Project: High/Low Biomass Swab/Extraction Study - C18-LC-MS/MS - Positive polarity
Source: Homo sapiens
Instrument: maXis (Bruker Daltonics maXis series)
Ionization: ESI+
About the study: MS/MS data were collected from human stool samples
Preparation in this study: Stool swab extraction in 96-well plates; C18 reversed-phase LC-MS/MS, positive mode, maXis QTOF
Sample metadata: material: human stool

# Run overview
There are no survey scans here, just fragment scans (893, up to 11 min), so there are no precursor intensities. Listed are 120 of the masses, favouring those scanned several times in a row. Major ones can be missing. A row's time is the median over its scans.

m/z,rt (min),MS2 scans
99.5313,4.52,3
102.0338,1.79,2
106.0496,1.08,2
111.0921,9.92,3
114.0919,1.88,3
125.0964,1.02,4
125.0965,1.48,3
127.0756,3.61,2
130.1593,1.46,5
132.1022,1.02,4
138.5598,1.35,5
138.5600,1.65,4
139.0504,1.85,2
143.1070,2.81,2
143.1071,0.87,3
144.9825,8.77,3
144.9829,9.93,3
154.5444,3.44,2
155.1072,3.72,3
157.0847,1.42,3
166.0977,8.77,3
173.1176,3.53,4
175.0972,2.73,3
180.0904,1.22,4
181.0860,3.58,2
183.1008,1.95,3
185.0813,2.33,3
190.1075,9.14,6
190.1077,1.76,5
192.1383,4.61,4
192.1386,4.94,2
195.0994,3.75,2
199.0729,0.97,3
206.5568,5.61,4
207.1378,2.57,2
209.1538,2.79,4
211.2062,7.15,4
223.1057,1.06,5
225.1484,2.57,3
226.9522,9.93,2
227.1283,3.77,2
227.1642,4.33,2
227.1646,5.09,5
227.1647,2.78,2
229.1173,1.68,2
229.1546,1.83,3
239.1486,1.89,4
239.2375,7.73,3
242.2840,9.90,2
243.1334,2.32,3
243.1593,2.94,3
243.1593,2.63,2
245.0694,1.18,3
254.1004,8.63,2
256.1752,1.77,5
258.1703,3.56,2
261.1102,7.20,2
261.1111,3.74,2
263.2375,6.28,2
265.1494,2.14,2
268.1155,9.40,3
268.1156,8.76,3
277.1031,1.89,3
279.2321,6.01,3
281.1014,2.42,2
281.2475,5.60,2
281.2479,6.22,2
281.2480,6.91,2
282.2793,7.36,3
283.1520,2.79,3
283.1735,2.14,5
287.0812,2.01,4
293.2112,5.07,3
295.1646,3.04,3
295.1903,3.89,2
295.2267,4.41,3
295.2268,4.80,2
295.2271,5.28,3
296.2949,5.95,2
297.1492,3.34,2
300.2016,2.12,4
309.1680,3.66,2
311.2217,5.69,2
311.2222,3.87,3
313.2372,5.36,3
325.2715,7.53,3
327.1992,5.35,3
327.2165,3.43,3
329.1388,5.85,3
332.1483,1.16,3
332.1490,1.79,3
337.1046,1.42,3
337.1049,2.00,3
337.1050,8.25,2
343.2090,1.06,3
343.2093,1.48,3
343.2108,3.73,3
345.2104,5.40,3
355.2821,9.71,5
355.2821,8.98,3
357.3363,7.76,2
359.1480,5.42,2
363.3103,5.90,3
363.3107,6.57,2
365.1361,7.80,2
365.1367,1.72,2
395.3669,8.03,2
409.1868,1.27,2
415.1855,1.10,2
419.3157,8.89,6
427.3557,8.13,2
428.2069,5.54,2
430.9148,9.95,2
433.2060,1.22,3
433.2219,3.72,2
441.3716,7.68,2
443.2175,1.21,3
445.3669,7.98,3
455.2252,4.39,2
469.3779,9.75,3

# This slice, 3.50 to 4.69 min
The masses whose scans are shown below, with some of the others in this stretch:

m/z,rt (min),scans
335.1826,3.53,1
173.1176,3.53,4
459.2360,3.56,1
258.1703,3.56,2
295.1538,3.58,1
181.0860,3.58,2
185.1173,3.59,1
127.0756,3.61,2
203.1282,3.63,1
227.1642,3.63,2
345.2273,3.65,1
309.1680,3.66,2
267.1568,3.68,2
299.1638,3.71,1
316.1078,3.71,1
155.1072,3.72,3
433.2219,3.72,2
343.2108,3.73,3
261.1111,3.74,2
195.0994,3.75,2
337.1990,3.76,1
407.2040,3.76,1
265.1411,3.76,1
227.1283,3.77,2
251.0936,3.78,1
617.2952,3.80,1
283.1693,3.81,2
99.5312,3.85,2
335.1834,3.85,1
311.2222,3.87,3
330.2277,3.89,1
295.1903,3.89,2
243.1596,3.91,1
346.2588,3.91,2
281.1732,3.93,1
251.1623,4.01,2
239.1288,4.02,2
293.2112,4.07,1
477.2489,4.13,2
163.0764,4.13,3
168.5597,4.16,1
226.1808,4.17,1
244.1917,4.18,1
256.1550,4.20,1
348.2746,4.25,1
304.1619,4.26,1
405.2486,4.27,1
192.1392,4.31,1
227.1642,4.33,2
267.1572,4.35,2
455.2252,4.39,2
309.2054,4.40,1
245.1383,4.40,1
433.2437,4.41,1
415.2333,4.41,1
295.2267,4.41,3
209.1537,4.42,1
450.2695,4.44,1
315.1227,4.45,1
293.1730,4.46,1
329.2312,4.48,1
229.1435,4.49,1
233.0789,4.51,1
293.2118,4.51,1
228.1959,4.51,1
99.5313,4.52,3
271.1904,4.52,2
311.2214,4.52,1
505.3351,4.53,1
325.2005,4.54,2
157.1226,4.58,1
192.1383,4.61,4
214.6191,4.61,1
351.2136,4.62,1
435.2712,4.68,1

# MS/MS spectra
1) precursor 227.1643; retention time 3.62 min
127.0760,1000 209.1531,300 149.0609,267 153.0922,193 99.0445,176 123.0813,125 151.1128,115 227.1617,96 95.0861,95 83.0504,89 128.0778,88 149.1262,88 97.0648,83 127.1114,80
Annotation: Tentative composition C13H23O3+.
Peak assignments: m/z 83.0504 C5H7O+ | m/z 95.0861 C7H11+ | m/z 97.0648 C6H9O+ | m/z 99.0445 C5H7O2+ | m/z 123.0813 C8H11O+ | m/z 127.0760 C7H11O2+ | m/z 127.1114 C8H15O+ | m/z 151.1128 C10H15O+ (loss of C3H8O2) | m/z 153.0922 C9H13O2+ (loss of C4H10O) | m/z 209.1531 C13H21O2+ (loss of H2O) | m/z 227.1617 precursor

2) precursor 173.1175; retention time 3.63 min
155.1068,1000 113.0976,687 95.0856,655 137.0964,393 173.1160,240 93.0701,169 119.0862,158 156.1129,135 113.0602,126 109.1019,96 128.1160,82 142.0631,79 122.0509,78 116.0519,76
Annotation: Composition C9H17O3+; not identified further.
Peak assignments: m/z 93.0701 C7H9+ | m/z 95.0856 C7H11+ (loss of C2H6O3) | m/z 109.1019 C8H13+ (loss of CH2O2 + H2O) | m/z 113.0602 C6H9O2+ (loss of C3H8O) | m/z 113.0976 C7H13O+ (loss of C2H4O2) | m/z 119.0862 C9H11+ (loss of 3 H2O) | m/z 137.0964 C9H13O+ (loss of 2 H2O) | m/z 155.1068 C9H15O2+ (loss of H2O) | m/z 173.1160 precursor

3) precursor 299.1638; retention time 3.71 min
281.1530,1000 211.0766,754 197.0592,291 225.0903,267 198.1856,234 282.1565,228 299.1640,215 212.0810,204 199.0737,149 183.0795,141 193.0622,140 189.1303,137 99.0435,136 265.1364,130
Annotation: Composition C19H23O3+; not identified further.
Peak assignments: m/z 99.0435 C5H7O2+ | m/z 183.0795 C13H11O+ | m/z 197.0592 C13H9O2+ | m/z 199.0737 C13H11O2+ | m/z 211.0766 C14H11O2+ (loss of C5H12O) | m/z 225.0903 C15H13O2+ (loss of C4H10O) | m/z 281.1530 C19H21O2+ (loss of H2O) | m/z 299.1640 precursor

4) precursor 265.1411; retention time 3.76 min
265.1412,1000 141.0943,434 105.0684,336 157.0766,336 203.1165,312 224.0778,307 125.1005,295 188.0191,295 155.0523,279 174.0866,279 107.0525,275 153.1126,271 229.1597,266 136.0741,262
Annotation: Tentative composition C13H22NaO4+. Another ion of the same compound would help confirm this. Some main peaks are unassigned, so the spectrum may be mixed.

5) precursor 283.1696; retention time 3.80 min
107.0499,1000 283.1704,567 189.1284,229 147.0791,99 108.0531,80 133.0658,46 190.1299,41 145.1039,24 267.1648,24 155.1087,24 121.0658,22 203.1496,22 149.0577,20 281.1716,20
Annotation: Composition C19H23O2+; not identified further.
Possible structures for C19H24O3 [M+H-H2O]+ (probability): Centrolobol, Oc1ccc(CCCCC(O)CCc2ccc(O)cc2)cc1: 10% | something else: 90%
Peak assignments: m/z 107.0499 C7H7O+ | m/z 133.0658 C9H9O+ | m/z 147.0791 C10H11O+ | m/z 189.1284 C13H17O+ (loss of C6H6O) | m/z 283.1704 precursor

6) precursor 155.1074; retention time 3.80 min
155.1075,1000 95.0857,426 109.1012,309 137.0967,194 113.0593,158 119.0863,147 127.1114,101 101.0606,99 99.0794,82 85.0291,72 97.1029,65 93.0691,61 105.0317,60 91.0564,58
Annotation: Composition C9H15O2+; not identified further.
Peak assignments: m/z 85.0291 C4H5O2+ (loss of C5H10) | m/z 93.0691 C7H9+ (loss of C2H6O2) | m/z 95.0857 C7H11+ (loss of C2H4O2) | m/z 99.0794 C6H11O+ (loss of C3H4O) | m/z 101.0606 C5H9O2+ (loss of C4H6) | m/z 109.1012 C8H13+ (loss of CH2O2) | m/z 113.0593 C6H9O2+ (loss of C3H6) | m/z 119.0863 C9H11+ (loss of 2 H2O) | m/z 127.1114 C8H15O+ (loss of CO) | m/z 137.0967 C9H13O+ (loss of H2O) | m/z 155.1075 precursor

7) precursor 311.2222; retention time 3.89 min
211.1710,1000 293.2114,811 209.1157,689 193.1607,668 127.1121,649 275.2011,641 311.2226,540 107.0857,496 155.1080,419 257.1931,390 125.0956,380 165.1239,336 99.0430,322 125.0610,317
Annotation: Composition C18H31O4+; not identified further.
Peak assignments: m/z 99.0430 C5H7O2+ | m/z 107.0857 C8H11+ | m/z 125.0610 C7H9O2+ | m/z 125.0956 C8H13O+ | m/z 127.1121 C8H15O+ | m/z 155.1080 C9H15O2+ | m/z 209.1157 C12H17O3+ | m/z 211.1710 C13H23O2+ | m/z 275.2011 C18H27O2+ (loss of 2 H2O) | m/z 293.2114 C18H29O3+ (loss of H2O) | m/z 311.2226 precursor

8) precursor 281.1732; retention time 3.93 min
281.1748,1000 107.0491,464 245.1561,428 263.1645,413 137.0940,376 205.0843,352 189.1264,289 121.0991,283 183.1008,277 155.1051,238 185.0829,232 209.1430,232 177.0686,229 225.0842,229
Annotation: Tentative composition C16H25O4+. This scan alone may not settle the call. Some main peaks are unassigned, so the spectrum may be mixed.

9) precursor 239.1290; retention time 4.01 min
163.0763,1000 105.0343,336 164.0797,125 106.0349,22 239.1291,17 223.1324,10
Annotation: Likely formula C13H18O4 ([M+H]+, ion C13H19O4+).
Peak assignments: m/z 105.0343 C7H5O+ | m/z 163.0763 C10H11O2+ (loss of C3H8O2) | m/z 239.1291 precursor

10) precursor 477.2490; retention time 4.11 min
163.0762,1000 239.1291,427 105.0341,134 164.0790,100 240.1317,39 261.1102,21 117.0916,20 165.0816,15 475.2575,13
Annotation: Composition C26H37O8+; not identified further.
Peak assignments: m/z 105.0341 C7H5O+ | m/z 163.0762 C10H11O2+ | m/z 239.1291 C13H19O4+

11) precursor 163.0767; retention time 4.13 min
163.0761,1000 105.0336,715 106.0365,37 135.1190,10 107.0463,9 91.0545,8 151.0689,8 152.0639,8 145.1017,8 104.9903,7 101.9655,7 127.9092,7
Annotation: Composition C10H11O2+; not identified further.
Possible structures (probability): Allyl benzoate, C=CCOC(=O)c1ccccc1 as [M+H]+: 21% | Benzoylacetone, CC(=O)CC(=O)c1ccccc1 as [M+H]+: 11% | 3-hydroxypropyl benzoate, O=C(OCCCO)c1ccccc1 as [M+H-H2O]+: 6% | something else: 62%
Peak assignments: m/z 105.0336 C7H5O+ (loss of C3H6O) | m/z 163.0761 precursor

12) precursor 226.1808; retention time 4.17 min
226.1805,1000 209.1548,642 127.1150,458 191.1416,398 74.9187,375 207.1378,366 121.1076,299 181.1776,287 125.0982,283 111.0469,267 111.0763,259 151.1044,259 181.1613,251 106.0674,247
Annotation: Tentative composition C13H24NO2+. Some main peaks are unassigned, so the spectrum may be mixed.

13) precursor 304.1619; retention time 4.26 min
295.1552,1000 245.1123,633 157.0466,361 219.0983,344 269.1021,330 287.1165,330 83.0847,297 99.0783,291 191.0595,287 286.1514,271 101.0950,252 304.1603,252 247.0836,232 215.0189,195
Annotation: Mass differences fit H2O to 286.1514. Low-mass fragments fit 83.0847 C6H11+.

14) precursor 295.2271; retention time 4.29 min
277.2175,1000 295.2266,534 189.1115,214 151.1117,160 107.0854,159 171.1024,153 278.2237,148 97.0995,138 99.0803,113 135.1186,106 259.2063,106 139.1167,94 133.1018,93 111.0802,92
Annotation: Composition C18H31O3+; not identified further.
Peak assignments: m/z 99.0803 C6H11O+ | m/z 107.0854 C8H11+ | m/z 111.0802 C7H11O+ | m/z 133.1018 C10H13+ | m/z 151.1117 C10H15O+ | m/z 171.1024 C9H15O3+ | m/z 259.2063 C18H27O+ (loss of 2 H2O) | m/z 277.2175 C18H29O2+ (loss of H2O) | m/z 295.2266 precursor

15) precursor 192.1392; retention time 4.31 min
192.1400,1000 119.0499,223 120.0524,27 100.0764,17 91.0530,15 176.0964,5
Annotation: Composition C12H18NO+; not identified further. Class: Benzene and substituted derivatives.
Peak assignments: m/z 91.0530 C7H7+ | m/z 100.0764 C5H10NO+ (loss of C7H8) | m/z 119.0499 C8H7O+ (loss of C4H11N) | m/z 192.1400 precursor

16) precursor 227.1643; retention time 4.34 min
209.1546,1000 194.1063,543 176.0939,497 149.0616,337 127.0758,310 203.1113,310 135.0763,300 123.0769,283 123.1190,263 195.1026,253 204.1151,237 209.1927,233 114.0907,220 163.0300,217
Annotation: Tentative composition C13H23O3+. Some main peaks are unassigned, so the spectrum may be mixed.

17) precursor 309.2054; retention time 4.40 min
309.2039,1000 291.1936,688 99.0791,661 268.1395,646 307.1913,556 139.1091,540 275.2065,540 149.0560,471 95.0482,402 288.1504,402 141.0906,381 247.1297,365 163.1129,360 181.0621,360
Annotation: Tentative composition C18H29O4+. This scan alone may not settle the call. Some main peaks are unassigned, so the spectrum may be mixed.

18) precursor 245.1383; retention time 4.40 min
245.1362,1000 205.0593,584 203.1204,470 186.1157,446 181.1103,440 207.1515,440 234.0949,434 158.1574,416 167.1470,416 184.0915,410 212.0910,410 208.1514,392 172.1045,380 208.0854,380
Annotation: Tentative composition C12H21O5+. May be an in-source fragment. Some main peaks are unassigned, so the spectrum may be mixed.

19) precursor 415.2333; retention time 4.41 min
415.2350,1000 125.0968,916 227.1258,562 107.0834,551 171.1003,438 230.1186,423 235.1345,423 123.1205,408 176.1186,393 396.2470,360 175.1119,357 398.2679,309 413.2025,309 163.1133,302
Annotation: Composition C21H35O8+; not identified further. May be an in-source fragment. Some main peaks are unassigned, so the spectrum may be mixed.

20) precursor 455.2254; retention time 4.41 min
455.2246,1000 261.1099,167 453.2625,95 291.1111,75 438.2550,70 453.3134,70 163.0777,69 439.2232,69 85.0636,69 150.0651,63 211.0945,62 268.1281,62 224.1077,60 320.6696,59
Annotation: Composition C21H36NaO9+; not identified further. Another ion of the same compound would help confirm this.

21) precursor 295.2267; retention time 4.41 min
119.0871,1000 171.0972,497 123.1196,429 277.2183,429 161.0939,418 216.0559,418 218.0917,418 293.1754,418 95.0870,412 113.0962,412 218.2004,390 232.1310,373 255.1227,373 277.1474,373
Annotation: Composition C18H31O3+; not identified further. Some main peaks are unassigned, so the spectrum may be mixed.

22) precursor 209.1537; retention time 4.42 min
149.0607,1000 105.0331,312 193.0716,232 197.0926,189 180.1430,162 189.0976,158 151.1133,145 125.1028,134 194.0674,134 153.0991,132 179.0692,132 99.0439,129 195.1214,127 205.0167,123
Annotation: Tentative composition C13H21O2+. Some main peaks are unassigned, so the spectrum may be mixed.

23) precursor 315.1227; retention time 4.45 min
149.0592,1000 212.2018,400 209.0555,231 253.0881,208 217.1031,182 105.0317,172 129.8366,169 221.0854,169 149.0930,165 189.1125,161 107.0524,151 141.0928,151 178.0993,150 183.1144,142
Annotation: Tentative composition C18H19O5+. This scan alone may not settle the call. Some main peaks are unassigned, so the spectrum may be mixed.

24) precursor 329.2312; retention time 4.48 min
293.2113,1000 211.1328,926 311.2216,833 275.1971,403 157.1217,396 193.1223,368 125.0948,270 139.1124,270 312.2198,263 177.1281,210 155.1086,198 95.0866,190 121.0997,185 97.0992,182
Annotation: Likely formula C18H32O5 ([M+H]+, ion C18H33O5+).
Peak assignments: m/z 95.0866 C7H11+ | m/z 125.0948 C8H13O+ | m/z 139.1124 C9H15O+ | m/z 157.1217 C9H17O2+ | m/z 177.1281 C12H17O+ | m/z 211.1328 C12H19O3+ | m/z 293.2113 C18H29O3+ (loss of 2 H2O) | m/z 311.2216 C18H31O4+ (loss of H2O)

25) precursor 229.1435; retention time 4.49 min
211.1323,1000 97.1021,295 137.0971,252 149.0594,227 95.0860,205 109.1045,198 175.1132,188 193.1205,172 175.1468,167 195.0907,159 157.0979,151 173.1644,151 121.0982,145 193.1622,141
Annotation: Tentative composition C12H21O4+.

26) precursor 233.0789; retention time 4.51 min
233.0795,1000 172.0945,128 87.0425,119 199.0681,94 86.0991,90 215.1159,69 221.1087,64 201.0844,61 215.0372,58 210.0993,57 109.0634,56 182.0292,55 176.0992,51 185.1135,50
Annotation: Tentative composition C11H14NaO4+. Another ion of the same compound would help confirm this.

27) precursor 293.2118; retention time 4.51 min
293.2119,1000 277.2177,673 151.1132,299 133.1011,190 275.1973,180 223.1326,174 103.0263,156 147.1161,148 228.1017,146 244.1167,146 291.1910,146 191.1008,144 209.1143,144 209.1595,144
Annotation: Composition C18H29O3+; not identified further.

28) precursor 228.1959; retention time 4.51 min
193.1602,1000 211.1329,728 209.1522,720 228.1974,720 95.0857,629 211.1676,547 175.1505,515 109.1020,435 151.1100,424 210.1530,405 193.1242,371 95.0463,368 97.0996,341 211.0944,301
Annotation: Likely formula C13H25NO2 ([M+H]+, ion C13H26NO2+). Some main peaks are unassigned, so the spectrum may be mixed.

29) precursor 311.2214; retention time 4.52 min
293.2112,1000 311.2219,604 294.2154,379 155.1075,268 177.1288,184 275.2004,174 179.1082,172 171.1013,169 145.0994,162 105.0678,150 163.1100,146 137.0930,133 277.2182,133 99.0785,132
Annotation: Comes out with scan 24, and together they fit one molecule, C18H32O5, as [M+H]+ there and [M+H-H2O]+ here. That would make the ion C18H31O4+.
Peak assignments: m/z 155.1075 C9H15O2+ | m/z 171.1013 C9H15O3+ | m/z 177.1288 C12H17O+ | m/z 179.1082 C11H15O2+ | m/z 275.2004 C18H27O2+ (loss of 2 H2O) | m/z 293.2112 C18H29O3+ (loss of H2O) | m/z 311.2219 precursor

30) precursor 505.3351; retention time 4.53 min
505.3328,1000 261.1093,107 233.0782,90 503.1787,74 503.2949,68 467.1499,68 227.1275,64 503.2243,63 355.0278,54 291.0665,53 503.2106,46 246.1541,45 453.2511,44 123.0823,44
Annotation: Tentative composition C24H50NaO9+. Another ion of the same compound would help confirm this.

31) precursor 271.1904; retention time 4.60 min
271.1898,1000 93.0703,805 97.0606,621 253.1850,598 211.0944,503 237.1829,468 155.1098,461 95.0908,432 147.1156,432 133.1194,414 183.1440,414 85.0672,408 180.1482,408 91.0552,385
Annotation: Tentative composition C15H27O4+. Some main peaks are unassigned, so the spectrum may be mixed.

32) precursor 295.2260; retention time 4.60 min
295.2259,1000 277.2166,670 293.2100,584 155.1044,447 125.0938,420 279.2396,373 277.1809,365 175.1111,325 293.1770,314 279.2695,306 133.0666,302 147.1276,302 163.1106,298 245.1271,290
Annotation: Tentative composition C18H31O3+. This scan alone may not settle the call. Some main peaks are unassigned, so the spectrum may be mixed.

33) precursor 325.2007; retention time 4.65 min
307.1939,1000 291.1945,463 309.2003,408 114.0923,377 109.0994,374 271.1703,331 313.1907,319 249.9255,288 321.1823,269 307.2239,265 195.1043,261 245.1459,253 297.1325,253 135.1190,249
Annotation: Tentative composition C18H29O5+. Another ion of the same compound would help confirm this. Some main peaks are unassigned, so the spectrum may be mixed.

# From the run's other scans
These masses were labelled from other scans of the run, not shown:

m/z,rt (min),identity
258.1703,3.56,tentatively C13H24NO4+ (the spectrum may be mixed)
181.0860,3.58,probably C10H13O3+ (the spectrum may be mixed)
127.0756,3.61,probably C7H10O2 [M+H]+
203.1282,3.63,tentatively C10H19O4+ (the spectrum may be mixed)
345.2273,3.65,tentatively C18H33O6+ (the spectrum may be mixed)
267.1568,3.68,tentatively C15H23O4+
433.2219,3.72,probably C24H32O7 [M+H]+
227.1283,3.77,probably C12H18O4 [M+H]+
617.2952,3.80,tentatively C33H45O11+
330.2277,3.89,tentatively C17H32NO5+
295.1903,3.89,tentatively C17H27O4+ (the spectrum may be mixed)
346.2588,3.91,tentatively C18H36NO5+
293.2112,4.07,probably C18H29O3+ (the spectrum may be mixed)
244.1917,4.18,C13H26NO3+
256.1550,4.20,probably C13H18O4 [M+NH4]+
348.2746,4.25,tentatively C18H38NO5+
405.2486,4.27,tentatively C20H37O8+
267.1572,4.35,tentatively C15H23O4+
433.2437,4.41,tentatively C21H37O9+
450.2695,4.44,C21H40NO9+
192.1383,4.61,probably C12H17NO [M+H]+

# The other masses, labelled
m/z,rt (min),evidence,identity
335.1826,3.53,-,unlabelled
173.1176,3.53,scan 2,C9H17O3+
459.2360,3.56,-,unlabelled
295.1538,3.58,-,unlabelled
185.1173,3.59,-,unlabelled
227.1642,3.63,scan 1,tentatively C13H23O3+
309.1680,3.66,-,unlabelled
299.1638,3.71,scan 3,C19H23O3+
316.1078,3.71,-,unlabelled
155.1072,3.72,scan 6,C9H15O2+
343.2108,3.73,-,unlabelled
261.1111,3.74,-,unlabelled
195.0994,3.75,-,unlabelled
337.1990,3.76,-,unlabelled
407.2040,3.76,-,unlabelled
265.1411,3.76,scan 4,tentatively C13H22NaO4+ (the spectrum may be mixed)
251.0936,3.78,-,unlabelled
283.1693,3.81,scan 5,C19H23O2+
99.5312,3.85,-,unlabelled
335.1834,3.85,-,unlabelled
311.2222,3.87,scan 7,C18H31O4+
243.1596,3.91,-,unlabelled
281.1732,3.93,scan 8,tentatively C16H25O4+ (the spectrum may be mixed)
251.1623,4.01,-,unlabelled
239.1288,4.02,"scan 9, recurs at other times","probably C13H18O4 [M+H]+ (perhaps background, or a peak's tail)"
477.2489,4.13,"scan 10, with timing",probably [2M+H]+ of the molecule that gives 256.1550 (C13H18O4)
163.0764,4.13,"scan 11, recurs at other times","C10H11O2+ (perhaps background, or a peak's tail)"
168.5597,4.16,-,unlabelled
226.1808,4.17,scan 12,tentatively C13H24NO2+ (the spectrum may be mixed)
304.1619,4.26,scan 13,unlabelled
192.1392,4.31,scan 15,C12H18NO+
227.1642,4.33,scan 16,tentatively C13H23O3+ (the spectrum may be mixed)
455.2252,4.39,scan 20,probably C21H36NaO9+
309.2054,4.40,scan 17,tentatively C18H29O4+ (the spectrum may be mixed)
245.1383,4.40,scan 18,tentatively C12H21O5+ (the spectrum may be mixed)
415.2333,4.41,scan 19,probably C21H35O8+ (the spectrum may be mixed)
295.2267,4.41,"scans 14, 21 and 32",C18H31O3+
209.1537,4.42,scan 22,tentatively C13H21O2+ (the spectrum may be mixed)
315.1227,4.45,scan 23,tentatively C18H19O5+ (the spectrum may be mixed)
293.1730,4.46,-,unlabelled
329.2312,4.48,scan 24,probably C18H32O5 [M+H]+
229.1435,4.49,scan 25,tentatively C12H21O4+
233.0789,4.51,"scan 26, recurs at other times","tentatively C11H14NaO4+ (perhaps background, or a peak's tail)"
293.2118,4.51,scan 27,probably C18H29O3+
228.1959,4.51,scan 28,probably C13H25NO2 [M+H]+ (the spectrum may be mixed)
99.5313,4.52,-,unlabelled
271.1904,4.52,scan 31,tentatively C15H27O4+ (the spectrum may be mixed)
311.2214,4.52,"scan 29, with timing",probably [M+H-H2O]+ of the molecule that gives 329.2312 (C18H32O5)
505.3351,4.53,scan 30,tentatively C24H50NaO9+
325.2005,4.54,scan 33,tentatively C18H29O5+ (the spectrum may be mixed)
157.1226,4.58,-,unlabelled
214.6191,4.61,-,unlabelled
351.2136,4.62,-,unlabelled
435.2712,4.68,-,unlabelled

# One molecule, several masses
- At 4.20 min, 2 masses probably come from one molecule, C13H18O4: 256.1550 [M+NH4]+ and 477.2489 [2M+H]+.
- At 4.48 min, 2 masses probably come from one molecule, C18H32O5: 329.2312 [M+H]+ and 311.2214 [M+H-H2O]+.